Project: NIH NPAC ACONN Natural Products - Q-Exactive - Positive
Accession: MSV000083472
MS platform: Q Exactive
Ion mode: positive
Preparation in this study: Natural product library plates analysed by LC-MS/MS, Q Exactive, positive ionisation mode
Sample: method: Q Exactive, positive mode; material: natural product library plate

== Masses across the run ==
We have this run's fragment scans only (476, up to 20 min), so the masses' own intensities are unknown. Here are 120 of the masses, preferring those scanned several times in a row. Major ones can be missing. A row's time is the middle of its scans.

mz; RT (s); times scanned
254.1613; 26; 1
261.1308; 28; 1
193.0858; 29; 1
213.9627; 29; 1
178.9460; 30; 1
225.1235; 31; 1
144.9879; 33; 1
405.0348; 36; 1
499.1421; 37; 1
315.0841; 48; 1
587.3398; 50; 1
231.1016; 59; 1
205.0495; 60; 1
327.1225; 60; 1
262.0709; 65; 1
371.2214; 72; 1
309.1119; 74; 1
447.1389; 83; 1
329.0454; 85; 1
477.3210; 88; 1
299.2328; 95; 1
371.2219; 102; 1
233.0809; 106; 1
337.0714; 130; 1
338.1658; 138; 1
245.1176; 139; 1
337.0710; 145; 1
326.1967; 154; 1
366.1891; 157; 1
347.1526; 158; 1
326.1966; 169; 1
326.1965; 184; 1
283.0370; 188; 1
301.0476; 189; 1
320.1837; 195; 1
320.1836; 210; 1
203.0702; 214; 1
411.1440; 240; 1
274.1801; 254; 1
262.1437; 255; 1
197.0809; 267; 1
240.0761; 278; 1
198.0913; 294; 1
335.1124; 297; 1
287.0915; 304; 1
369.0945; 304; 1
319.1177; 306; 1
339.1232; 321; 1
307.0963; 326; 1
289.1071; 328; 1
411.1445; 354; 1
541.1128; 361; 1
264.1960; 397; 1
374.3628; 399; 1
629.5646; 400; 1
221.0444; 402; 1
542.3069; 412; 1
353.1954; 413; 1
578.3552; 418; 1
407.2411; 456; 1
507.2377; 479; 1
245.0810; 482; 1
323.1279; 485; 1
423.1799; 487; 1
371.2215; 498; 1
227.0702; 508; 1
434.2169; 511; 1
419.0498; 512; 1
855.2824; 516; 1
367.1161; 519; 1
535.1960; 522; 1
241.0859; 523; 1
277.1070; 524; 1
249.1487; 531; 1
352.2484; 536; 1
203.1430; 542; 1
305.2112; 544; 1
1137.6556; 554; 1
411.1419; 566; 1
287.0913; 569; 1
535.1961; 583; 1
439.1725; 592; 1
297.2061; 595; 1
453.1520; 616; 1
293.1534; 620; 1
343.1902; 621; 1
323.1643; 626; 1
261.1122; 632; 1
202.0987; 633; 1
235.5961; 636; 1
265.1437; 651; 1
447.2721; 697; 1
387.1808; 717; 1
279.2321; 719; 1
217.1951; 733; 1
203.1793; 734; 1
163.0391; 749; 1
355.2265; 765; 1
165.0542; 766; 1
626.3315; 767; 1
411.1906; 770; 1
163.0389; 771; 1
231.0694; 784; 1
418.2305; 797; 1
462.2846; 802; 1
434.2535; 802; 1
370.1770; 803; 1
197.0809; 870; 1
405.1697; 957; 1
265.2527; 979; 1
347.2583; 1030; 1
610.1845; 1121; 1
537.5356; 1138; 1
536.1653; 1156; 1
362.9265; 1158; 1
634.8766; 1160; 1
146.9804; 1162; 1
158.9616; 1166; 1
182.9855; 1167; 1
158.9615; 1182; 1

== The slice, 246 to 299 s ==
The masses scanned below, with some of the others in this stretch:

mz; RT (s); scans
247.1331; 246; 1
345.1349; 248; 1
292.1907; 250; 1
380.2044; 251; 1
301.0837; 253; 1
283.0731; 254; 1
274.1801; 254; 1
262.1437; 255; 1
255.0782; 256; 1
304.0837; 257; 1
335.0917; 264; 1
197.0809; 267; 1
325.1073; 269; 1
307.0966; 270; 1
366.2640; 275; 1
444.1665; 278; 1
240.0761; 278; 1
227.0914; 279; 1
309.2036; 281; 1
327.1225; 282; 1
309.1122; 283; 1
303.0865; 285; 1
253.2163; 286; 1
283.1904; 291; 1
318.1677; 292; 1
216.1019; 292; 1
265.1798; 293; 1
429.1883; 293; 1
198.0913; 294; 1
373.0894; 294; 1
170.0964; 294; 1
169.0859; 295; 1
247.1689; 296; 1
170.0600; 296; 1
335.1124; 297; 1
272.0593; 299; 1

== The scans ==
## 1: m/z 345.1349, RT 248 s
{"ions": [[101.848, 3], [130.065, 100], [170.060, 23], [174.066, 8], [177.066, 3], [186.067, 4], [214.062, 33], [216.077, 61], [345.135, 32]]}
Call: C20H16N4O2, seen as [M+H]+. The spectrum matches Glyantrypine, O=C1NCc2nc3ccccc3c(=O)n2C1Cc1c[nH]c2ccccc12 (MSI level 2).
Peak formulas, by exact mass:
130.065 C9H8N+ indolylmethyl (quinolinium)
170.060 C11H8NO+
174.066 C9H8N3O+
177.066 C9H9N2O2+
214.062 C11H8N3O2+ from *C1C(=O)NCc2nc3ccccc3c(=O)n21
216.077 C11H10N3O2+ from *C1C(=O)NCc2nc3ccccc3c(=O)n21
345.135 C20H17N4O2+ precursor

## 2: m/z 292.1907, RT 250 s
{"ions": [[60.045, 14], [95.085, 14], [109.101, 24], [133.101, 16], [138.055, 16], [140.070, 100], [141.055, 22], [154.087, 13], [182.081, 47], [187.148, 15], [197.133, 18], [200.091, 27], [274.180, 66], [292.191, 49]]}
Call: Best ion formula, uncertain: C17H26NO3+.
Ranked candidates for C17H25NO3 [M+H]+:
CC=CC(C)=CC(C)C(=O)CCCC1CC(=O)NC(=O)C1 (in silico): 12%
not listed: 88%
Peak formulas, by exact mass:
60.045 C2H6NO+
95.085 C7H11+
109.101 C8H13+
133.101 C10H13+
138.055 C7H8NO2+
140.070 C7H10NO2+
141.055 C7H9O3+
154.087 C8H12NO2+
182.081 C9H12NO3+
187.148 C14H19+
197.133 C15H17+
274.180 C17H24NO2+ loss of H2O
292.191 C17H26NO3+ precursor

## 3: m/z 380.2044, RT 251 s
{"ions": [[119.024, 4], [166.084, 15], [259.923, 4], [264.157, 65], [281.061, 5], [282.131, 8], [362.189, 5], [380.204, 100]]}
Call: Ion C18H31NNaO6+, likely [M+Na]+ of C18H31NO6; structure open. Class: Hydroxy acids and derivatives.
Ranked candidates for C18H31NO6 [M+Na]+:
CCC=C(C)C(O)C(C)C(=O)NCC(=O)C(C)C(O)C(C)C(=O)OC: 19%
not listed: 81%
Peak formulas, by exact mass:
166.084 C7H13NNaO2+
264.157 C13H23NNaO3+
282.131 C12H21NNaO5+ loss of C6H10O
380.204 C18H31NNaO6+ precursor

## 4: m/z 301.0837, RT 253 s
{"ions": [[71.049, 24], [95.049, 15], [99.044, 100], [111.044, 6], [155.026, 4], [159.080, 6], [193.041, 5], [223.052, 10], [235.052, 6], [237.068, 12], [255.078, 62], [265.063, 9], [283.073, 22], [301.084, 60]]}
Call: Neutral losses: H2O to 283.073, CH2O2 to 255.078, CH2O2 + H2O to 237.068. Ranked ion formulas (unconfirmed): C13H18O6P+, score 0.68; C14H18ClO5+, score 0.20; C18H14NaO3+, score 0.10. The first would be C13H17O6P as [M+H]+. If C13H18O6P+: assigned product ions: 283.073 C13H16O5P+, 265.063 C13H14O4P+, 255.078 C12H16O4P+, 237.068 C12H14O3P+, 235.052 C12H12O3P+, 223.052 C11H12O3P+, 159.080 C11H11O+, 111.044 C6H7O2+, 99.044 C5H7O2+, 95.049 C6H7O+, 71.049 C4H7O+.

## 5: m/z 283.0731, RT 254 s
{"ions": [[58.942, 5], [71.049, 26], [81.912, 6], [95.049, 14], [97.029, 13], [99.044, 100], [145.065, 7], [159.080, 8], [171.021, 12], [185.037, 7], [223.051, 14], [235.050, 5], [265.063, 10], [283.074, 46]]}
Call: Ion formula C15H16KO3+; adduct and structure open. Another ion of the same compound would help confirm this.
Peak formulas, by exact mass:
71.049 C4H7O+
95.049 C6H7O+
97.029 C5H5O2+
99.044 C5H7O2+
145.065 C10H9O+
159.080 C11H11O+
171.021 C9H8KO+
185.037 C10H10KO+ loss of C5H6O2
265.063 C15H14KO2+ loss of H2O
283.074 C15H16KO3+ precursor

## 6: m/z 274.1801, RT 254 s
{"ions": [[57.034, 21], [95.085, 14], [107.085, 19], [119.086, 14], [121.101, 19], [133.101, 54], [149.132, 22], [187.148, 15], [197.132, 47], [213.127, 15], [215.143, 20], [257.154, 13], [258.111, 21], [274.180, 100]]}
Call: Ion formula C17H24NO2+; adduct and structure open.
Peak formulas, by exact mass:
57.034 C3H5O+
95.085 C7H11+
107.085 C8H11+
119.086 C9H11+
121.101 C9H13+
133.101 C10H13+
149.132 C11H17+
187.148 C14H19+ loss of C3H5NO2
197.132 C15H17+ loss of C2H7NO2
213.127 C15H17O+ loss of C2H7NO
215.143 C15H19O+ loss of C2H5NO
257.154 C17H21O2+ loss of NH3
274.180 C17H24NO2+ precursor

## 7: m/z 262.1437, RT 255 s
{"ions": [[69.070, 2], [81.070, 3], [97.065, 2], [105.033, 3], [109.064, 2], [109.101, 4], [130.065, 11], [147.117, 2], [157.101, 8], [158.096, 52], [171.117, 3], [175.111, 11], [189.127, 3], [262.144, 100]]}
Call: Ion formula C15H20NO3+; adduct and structure open.
Peak formulas, by exact mass:
69.070 C5H9+
81.070 C6H9+
105.033 C7H5O+
109.101 C8H13+
130.065 C9H8N+
157.101 C12H13+
158.096 C11H12N+
171.117 C13H15+ loss of C2H5NO3
175.111 C12H15O+ loss of C3H5NO2
189.127 C13H17O+ loss of C2H3NO2
262.144 C15H20NO3+ precursor

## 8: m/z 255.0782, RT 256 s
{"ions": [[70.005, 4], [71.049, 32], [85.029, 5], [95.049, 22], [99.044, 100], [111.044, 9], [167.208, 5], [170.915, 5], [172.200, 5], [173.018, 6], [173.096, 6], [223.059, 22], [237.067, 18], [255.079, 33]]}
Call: Neutral losses: H2O to 237.067. Ranked ion formulas (unconfirmed): C12H16O4P+, score 0.59; C13H16ClO3+, score 0.37. The first would be C12H15O4P as [M+H]+. If C12H16O4P+: fragment formulas: 237.067 C12H14O3P+, 173.096 C12H13O+, 95.049 C6H7O+, 71.049 C4H7O+.

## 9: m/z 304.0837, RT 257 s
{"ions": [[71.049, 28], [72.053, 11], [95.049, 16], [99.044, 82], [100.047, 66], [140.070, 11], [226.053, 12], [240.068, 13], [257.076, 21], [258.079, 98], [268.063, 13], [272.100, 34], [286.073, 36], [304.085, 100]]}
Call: Neutral losses: H2O to 286.073, 2 H2O to 268.063, CH2O2 to 258.079, CH2O2 + H2O to 240.068. Small ions: 140.070 C7H10NO2+, 99.044 C5H7O2+, 95.049 C6H7O+, 71.049 C4H7O+.

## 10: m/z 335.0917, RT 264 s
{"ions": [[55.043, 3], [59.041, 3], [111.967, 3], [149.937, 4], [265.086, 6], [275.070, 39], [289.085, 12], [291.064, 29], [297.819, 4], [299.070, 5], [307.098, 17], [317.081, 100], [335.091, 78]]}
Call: Ion C20H15O5+, likely [M+H]+ of C20H14O5; structure open.
Peak formulas, by exact mass:
265.086 C17H13O3+ loss of C3H2O2
275.070 C18H11O3+ loss of C2H4O2
289.085 C19H13O3+ loss of CH2O2
299.070 C20H11O3+ loss of 2 H2O
317.081 C20H13O4+ loss of H2O
335.091 C20H15O5+ precursor

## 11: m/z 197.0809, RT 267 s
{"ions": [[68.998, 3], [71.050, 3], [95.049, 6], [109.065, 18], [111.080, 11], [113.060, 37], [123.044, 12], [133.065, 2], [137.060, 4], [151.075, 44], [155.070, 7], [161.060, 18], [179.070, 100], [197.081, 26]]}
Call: Ion C10H13O4+, likely [M+H]+ of C10H12O4; structure open.
Peak formulas, by exact mass:
95.049 C6H7O+
109.065 C7H9O+ loss of C3H4O3
111.080 C7H11O+ loss of C3H2O3
113.060 C6H9O2+ loss of C4H4O2
123.044 C7H7O2+ loss of C3H6O2
151.075 C9H11O2+ loss of CH2O2
155.070 C8H11O3+ loss of C2H2O
161.060 C10H9O2+ loss of 2 H2O
179.070 C10H11O3+ loss of H2O
197.081 C10H13O4+ precursor

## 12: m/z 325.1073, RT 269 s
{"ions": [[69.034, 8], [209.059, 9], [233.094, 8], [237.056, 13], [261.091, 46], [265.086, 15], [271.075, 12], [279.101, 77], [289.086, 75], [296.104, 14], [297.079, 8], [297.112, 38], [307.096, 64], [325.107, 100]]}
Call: Ion formula C19H17O5+; adduct and structure open.
Peak formulas, by exact mass:
69.034 C4H5O+
209.059 C14H9O2+
261.091 C18H13O2+ loss of CH2O2 + H2O
265.086 C17H13O3+ loss of C2H4O2
271.075 C19H11O2+ loss of 3 H2O
279.101 C18H15O3+ loss of CH2O2
289.086 C19H13O3+ loss of 2 H2O
296.104 C18H16O4+•
297.112 C18H17O4+ loss of CO
307.096 C19H15O4+ loss of H2O
325.107 C19H17O5+ precursor

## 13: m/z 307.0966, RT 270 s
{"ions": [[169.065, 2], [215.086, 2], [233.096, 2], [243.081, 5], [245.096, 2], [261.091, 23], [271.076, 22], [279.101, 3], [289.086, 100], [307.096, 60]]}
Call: Ion formula C19H15O4+; adduct and structure open.
Peak formulas, by exact mass:
243.081 C18H11O+ loss of CH2O2 + H2O
261.091 C18H13O2+ loss of CH2O2
271.076 C19H11O2+ loss of 2 H2O
289.086 C19H13O3+ loss of H2O
307.096 C19H15O4+ precursor

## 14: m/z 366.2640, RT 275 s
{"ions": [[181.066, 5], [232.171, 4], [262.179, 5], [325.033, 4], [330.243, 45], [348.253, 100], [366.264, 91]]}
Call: Ion formula C21H36NO4+; adduct and structure open.
Peak formulas, by exact mass:
330.243 C21H32NO2+ loss of 2 H2O
348.253 C21H34NO3+ loss of H2O
366.264 C21H36NO4+ precursor

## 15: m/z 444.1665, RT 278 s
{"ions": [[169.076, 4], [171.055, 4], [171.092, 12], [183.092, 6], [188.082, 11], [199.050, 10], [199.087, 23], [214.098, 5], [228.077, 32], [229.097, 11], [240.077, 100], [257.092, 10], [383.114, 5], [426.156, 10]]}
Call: Ion C24H22N5O4+, likely [M+H]+ of C24H21N5O4; structure open. Class: Diazanaphthalenes.
Peak formulas, by exact mass:
171.092 C11H11N2+
183.092 C12H11N2+
188.082 C10H10N3O+
199.050 C11H7N2O2+
199.087 C12H11N2O+
214.098 C12H12N3O+
228.077 C12H10N3O2+
229.097 C13H13N2O2+
240.077 C13H10N3O2+
257.092 C14H13N2O3+
383.114 C22H15N4O3+ loss of C2H7NO
426.156 C24H20N5O3+ loss of H2O

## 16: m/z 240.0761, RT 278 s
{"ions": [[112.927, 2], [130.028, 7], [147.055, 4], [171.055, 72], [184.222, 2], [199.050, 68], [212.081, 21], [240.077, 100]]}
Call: Best ion formula, uncertain: C13H10N3O2+.
Peak formulas, by exact mass:
147.055 C8H7N2O+ loss of C5H3NO
171.055 C10H7N2O+ loss of C3H3NO
199.050 C11H7N2O2+ loss of C2H3N
212.081 C12H10N3O+ loss of CO
240.077 C13H10N3O2+ precursor

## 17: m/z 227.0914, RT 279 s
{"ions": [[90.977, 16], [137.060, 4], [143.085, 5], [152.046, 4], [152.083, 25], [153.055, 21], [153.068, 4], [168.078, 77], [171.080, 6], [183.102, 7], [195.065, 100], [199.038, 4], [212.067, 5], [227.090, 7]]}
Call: Likely Methyl 3,4,5-trimethoxybenzoate, COC(=O)c1cc(OC)c(OC)c(OC)c1 (C11H14O5, [M+H]+). Class: Benzene and substituted derivatives.
Ranked candidates for C11H14O5 [M+H]+:
Methyl 3,4,5-trimethoxybenzoate, COC(=O)c1cc(OC)c(OC)c(OC)c1: 71%
COC=C1C=C(OC)C(OC)=C1C(=O)OC: 5%
not listed: 24%
Peak formulas, by exact mass:
152.083 C9H12O2+•
153.055 C8H9O3+ loss of C3H6O2
168.078 C9H12O3+•
183.102 C10H15O3+ loss of CO2
195.065 C10H11O4+ loss of CH4O
227.090 C11H15O5+ precursor

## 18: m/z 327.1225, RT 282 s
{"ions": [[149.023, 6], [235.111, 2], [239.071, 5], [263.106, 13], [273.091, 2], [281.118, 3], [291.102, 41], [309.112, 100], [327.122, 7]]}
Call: Ion formula C19H19O5+; adduct and structure open.
Peak formulas, by exact mass:
149.023 C8H5O3+
239.071 C15H11O3+ loss of C4H8O2
263.106 C18H15O2+ loss of CH2O2 + H2O
291.102 C19H15O3+ loss of 2 H2O
309.112 C19H17O4+ loss of H2O
327.122 C19H19O5+ precursor

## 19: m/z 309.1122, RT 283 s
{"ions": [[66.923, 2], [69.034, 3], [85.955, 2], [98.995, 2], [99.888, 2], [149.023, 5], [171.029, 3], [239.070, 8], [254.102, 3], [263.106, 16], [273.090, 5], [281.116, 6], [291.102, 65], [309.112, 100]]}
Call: Ion formula C19H17O4+; adduct and structure open.
Peak formulas, by exact mass:
69.034 C4H5O+
149.023 C8H5O3+
239.070 C15H11O3+ loss of C4H6O
263.106 C18H15O2+ loss of CH2O2
281.116 C18H17O3+ loss of CO
291.102 C19H15O3+ loss of H2O
309.112 C19H17O4+ precursor

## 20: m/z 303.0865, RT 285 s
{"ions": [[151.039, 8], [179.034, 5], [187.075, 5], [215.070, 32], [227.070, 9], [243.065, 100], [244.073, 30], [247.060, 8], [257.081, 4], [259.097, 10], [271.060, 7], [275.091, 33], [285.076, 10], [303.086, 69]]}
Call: Ion C16H15O6+, likely [M+H]+ of C16H14O6; structure open. Class: Benzopyrans.
Peak formulas, by exact mass:
151.039 C8H7O3+
179.034 C9H7O4+
187.075 C12H11O2+
215.070 C13H11O3+ loss of C3H4O3
227.070 C14H11O3+ loss of C2H4O3
243.065 C14H11O4+ loss of C2H4O2
244.073 C14H12O4+•
247.060 C13H11O5+ loss of C3H4O
259.097 C15H15O4+ loss of CO2
271.060 C15H11O5+ loss of CH4O
275.091 C15H15O5+ loss of CO
285.076 C16H13O5+ loss of H2O
303.086 C16H15O6+ precursor

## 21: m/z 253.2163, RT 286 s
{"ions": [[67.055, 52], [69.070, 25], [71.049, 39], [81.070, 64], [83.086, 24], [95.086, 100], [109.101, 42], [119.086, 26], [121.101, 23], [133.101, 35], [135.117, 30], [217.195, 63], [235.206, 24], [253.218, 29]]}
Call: Ion formula C16H29O2+; adduct and structure open.
Peak formulas, by exact mass:
67.055 C5H7+
69.070 C5H9+
71.049 C4H7O+
81.070 C6H9+
83.086 C6H11+
95.086 C7H11+
109.101 C8H13+
119.086 C9H11+
121.101 C9H13+
133.101 C10H13+
135.117 C10H15+
217.195 C16H25+ loss of 2 H2O
235.206 C16H27O+ loss of H2O
253.218 C16H29O2+ precursor

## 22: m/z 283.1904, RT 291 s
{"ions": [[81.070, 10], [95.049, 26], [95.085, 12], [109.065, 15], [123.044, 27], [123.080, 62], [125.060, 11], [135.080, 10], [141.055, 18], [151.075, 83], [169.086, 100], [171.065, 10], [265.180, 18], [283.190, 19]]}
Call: Ion C16H27O4+, likely [M+H]+ of C16H26O4; structure open.
Ranked candidates for C16H26O4 [M+H]+:
Pholiotone A, CCCCCCC(O)CC1CC2=C(O1)C(O)CCC2=O: 7%
CCCCCCC(O)C1CCC2=C(O1)C(O)CCC2=O: 6%
Pholiotone B, CCCCCCC(O)CC1CC2=C(CCC(O)C2=O)O1: 6%
CCCCCC(O)CC1CCC2=C(O1)C(O)CCC2=O: 3%
not listed: 78%
Peak formulas, by exact mass:
81.070 C6H9+
95.049 C6H7O+
95.085 C7H11+
109.065 C7H9O+
123.044 C7H7O2+
123.080 C8H11O+
125.060 C7H9O2+
135.080 C9H11O+
141.055 C7H9O3+
151.075 C9H11O2+
169.086 C9H13O3+
171.065 C8H11O4+
265.180 C16H25O3+ loss of H2O
283.190 C16H27O4+ precursor

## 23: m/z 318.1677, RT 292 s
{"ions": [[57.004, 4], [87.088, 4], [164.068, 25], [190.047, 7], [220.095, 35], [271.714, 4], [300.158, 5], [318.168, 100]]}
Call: Ion C16H25NNaO4+, likely [M+Na]+ of C16H25NO4; structure open.
Peak formulas, by exact mass:
164.068 C7H11NNaO2+
190.047 C8H9NNaO3+
220.095 C10H15NNaO3+ loss of C6H10O
300.158 C16H23NNaO3+ loss of H2O
318.168 C16H25NNaO4+ precursor

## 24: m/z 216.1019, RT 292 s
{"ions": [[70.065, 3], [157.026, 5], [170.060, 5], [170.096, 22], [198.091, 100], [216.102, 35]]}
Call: Ion C13H14NO2+, likely [M+H]+ of C13H13NO2; structure open.
Peak formulas, by exact mass:
170.060 C11H8NO+ loss of C2H6O
170.096 C12H12N+ loss of CH2O2
198.091 C13H12NO+ loss of H2O
216.102 C13H14NO2+ precursor

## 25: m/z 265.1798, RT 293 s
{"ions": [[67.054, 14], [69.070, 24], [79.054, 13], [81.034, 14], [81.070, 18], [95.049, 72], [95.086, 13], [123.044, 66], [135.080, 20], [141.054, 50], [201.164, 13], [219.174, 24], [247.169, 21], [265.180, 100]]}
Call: Elutes with scan 22, and the two masses fit one molecule, C16H26O4, as [M+H]+ there and [M+H-H2O]+ here. The ion is then C16H25O3+.
Peak formulas, by exact mass:
67.054 C5H7+
69.070 C5H9+
79.054 C6H7+
81.034 C5H5O+
81.070 C6H9+
95.049 C6H7O+
95.086 C7H11+
123.044 C7H7O2+
135.080 C9H11O+
141.054 C7H9O3+
201.164 C15H21+ loss of CH2O2 + H2O
219.174 C15H23O+ loss of CH2O2
247.169 C16H23O2+ loss of H2O
265.180 C16H25O3+ precursor

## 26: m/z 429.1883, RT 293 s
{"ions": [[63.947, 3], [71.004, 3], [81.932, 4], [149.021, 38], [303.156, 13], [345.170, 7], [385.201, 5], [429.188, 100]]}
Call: Best ion formula, uncertain: C22H30NaO7+.
Peak formulas, by exact mass:
149.021 C6H6NaO3+
303.156 C16H24NaO4+
345.170 C20H25O5+ loss of C2H5NaO2
429.188 C22H30NaO7+ precursor

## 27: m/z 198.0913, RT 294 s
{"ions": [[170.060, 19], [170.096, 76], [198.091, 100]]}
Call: Appears at about the same time as scan 24, and the two masses fit one molecule, C13H13NO2, as [M+H]+ there and [M+H-H2O]+ here. The ion is then C13H12NO+.
Peak formulas, by exact mass:
170.060 C11H8NO+ loss of C2H4
170.096 C12H12N+ loss of CO
198.091 C13H12NO+ precursor

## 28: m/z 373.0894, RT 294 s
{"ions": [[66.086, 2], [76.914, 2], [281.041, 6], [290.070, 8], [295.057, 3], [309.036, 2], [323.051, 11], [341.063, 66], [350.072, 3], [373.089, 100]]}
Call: Ion C17H18NaO8+, likely [M+Na]+ of C17H18O8; structure open.
Peak formulas, by exact mass:
281.041 C14H10NaO5+ loss of C3H8O3
295.057 C15H12NaO5+ loss of C2H6O3
341.063 C16H14NaO7+ loss of CH4O
373.089 C17H18NaO8+ precursor

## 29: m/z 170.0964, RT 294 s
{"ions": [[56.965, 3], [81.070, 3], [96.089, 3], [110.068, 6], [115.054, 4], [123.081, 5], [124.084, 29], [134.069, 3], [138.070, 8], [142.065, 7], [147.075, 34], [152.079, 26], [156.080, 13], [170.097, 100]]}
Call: Ion formula C12H12N+; adduct and structure open. May be an in-source fragment.

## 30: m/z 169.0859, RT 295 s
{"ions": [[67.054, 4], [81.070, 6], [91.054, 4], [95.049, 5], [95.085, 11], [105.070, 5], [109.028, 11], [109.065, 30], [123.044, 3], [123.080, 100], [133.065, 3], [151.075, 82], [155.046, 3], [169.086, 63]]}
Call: Ion formula C9H13O3+; adduct and structure open.
Ranked candidates for C9H12O3 [M+H]+:
3-methyl-2-(3-oxobutyl)-2H-furan-5-one, CC(=O)CCC1OC(=O)C=C1C: 17%
Epoxyoxophorone, CC1(C)CC(=O)C2OC2(C)C1=O: 4%
2-(3-oxobutyl)cyclopentane-1,3-dione, CC(=O)CCC1C(=O)CCC1=O: 3%
CC(=O)CCC1=C(C)COC1=O (in silico): 3%
not listed: 73%
Peak formulas, by exact mass:
67.054 C5H7+
81.070 C6H9+ loss of C3H4O3
91.054 C7H7+ loss of C2H6O3
95.049 C6H7O+ loss of C3H6O2
95.085 C7H11+ loss of C2H2O3
105.070 C8H9+ loss of CH2O2 + H2O
109.028 C6H5O2+ loss of C3H8O
109.065 C7H9O+ loss of C2H4O2
123.080 C8H11O+ loss of CH2O2
151.075 C9H11O2+ loss of H2O
169.086 C9H13O3+ precursor

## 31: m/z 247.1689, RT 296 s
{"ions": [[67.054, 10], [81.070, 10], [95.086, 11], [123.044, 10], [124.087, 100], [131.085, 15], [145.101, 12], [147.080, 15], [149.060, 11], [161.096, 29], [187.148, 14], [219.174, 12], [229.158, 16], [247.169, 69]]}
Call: Comes out with scan 22, and together they fit one molecule, C16H26O4, as [M+H]+ there and [M+H-2H2O]+ here. That would make the ion C16H23O2+.
Peak formulas, by exact mass:
67.054 C5H7+
81.070 C6H9+
95.086 C7H11+
123.044 C7H7O2+
131.085 C10H11+
145.101 C11H13+
147.080 C10H11O+
149.060 C9H9O2+ loss of C7H14
161.096 C11H13O+ loss of C5H10O
187.148 C14H19+ loss of C2H4O2
219.174 C15H23O+ loss of CO
229.158 C16H21O+ loss of H2O
247.169 C16H23O2+ precursor

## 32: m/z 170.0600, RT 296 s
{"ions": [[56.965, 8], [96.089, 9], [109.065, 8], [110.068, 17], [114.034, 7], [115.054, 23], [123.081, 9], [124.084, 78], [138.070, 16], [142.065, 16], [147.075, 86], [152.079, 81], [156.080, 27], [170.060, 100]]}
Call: Best ion formula, uncertain: C11H8NO+. May be an in-source fragment.

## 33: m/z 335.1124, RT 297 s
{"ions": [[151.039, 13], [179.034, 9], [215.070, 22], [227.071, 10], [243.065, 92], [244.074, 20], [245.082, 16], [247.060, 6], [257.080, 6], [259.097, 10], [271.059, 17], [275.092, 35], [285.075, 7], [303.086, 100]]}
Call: Ion C17H19O7+, likely [M+H]+ of C17H18O7; structure open. Class: Benzopyrans.
Ranked candidates for C17H18O7 [M+H]+:
COC(=O)C12Oc3cc(C)cc(O)c3C(=O)C1=C(OC)CCC2O: 25%
not listed: 75%
Peak formulas, by exact mass:
151.039 C8H7O3+
179.034 C9H7O4+
215.070 C13H11O3+
227.071 C14H11O3+
243.065 C14H11O4+ loss of C3H8O3
247.060 C13H11O5+ loss of C4H8O2
257.080 C15H13O4+ loss of C2H6O3
259.097 C15H15O4+ loss of C2H4O3
271.059 C15H11O5+
275.092 C15H15O5+ loss of C2H4O2
285.075 C16H13O5+
303.086 C16H15O6+ loss of CH4O

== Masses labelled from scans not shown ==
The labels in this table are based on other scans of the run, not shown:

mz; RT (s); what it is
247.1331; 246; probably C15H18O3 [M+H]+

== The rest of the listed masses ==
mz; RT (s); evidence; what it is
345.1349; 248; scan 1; putatively Glyantrypine, C20H16N4O2 [M+H]+
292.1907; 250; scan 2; tentatively C17H26NO3+
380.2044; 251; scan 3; probably C18H31NO6 [M+Na]+
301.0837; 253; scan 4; not assigned
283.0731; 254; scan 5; probably C15H16KO3+
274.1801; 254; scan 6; C17H24NO2+
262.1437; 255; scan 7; C15H20NO3+
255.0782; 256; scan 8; not assigned
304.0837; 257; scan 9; not assigned
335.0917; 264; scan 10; probably C20H14O5 [M+H]+
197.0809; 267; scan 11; probably C10H12O4 [M+H]+
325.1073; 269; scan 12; C19H17O5+
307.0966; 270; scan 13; C19H15O4+
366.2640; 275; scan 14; C21H36NO4+
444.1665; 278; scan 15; probably C24H21N5O4 [M+H]+
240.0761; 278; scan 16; tentatively C13H10N3O2+
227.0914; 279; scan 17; likely Methyl 3,4,5-trimethoxybenzoate, C11H14O5 [M+H]+
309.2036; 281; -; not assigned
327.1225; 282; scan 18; C19H19O5+
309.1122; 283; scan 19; C19H17O4+
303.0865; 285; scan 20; probably C16H14O6 [M+H]+
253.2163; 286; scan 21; C16H29O2+
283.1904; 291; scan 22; probably C16H26O4 [M+H]+
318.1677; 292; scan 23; probably C16H25NO4 [M+Na]+
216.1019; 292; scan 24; probably C13H13NO2 [M+H]+
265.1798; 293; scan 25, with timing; probably [M+H-H2O]+ of the molecule that gives 283.1904 (C16H26O4)
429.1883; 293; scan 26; tentatively C22H30NaO7+
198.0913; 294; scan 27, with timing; probably [M+H-H2O]+ of the molecule that gives 216.1019 (C13H13NO2)
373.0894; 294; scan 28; probably C17H18O8 [M+Na]+
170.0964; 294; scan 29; probably C12H12N+
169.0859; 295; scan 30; C9H13O3+
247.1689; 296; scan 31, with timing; probably [M+H-2H2O]+ of the molecule that gives 283.1904 (C16H26O4)
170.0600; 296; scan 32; tentatively C11H8NO+
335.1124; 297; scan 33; probably C17H18O7 [M+H]+
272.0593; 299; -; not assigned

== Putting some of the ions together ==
- At 291 s, 3 masses probably come from one molecule, C16H26O4: 283.1904 [M+H]+, 265.1798 [M+H-H2O]+ and 247.1689 [M+H-2H2O]+.
- At 292 s, 2 masses probably come from one molecule, C13H13NO2: 216.1019 [M+H]+ and 198.0913 [M+H-H2O]+.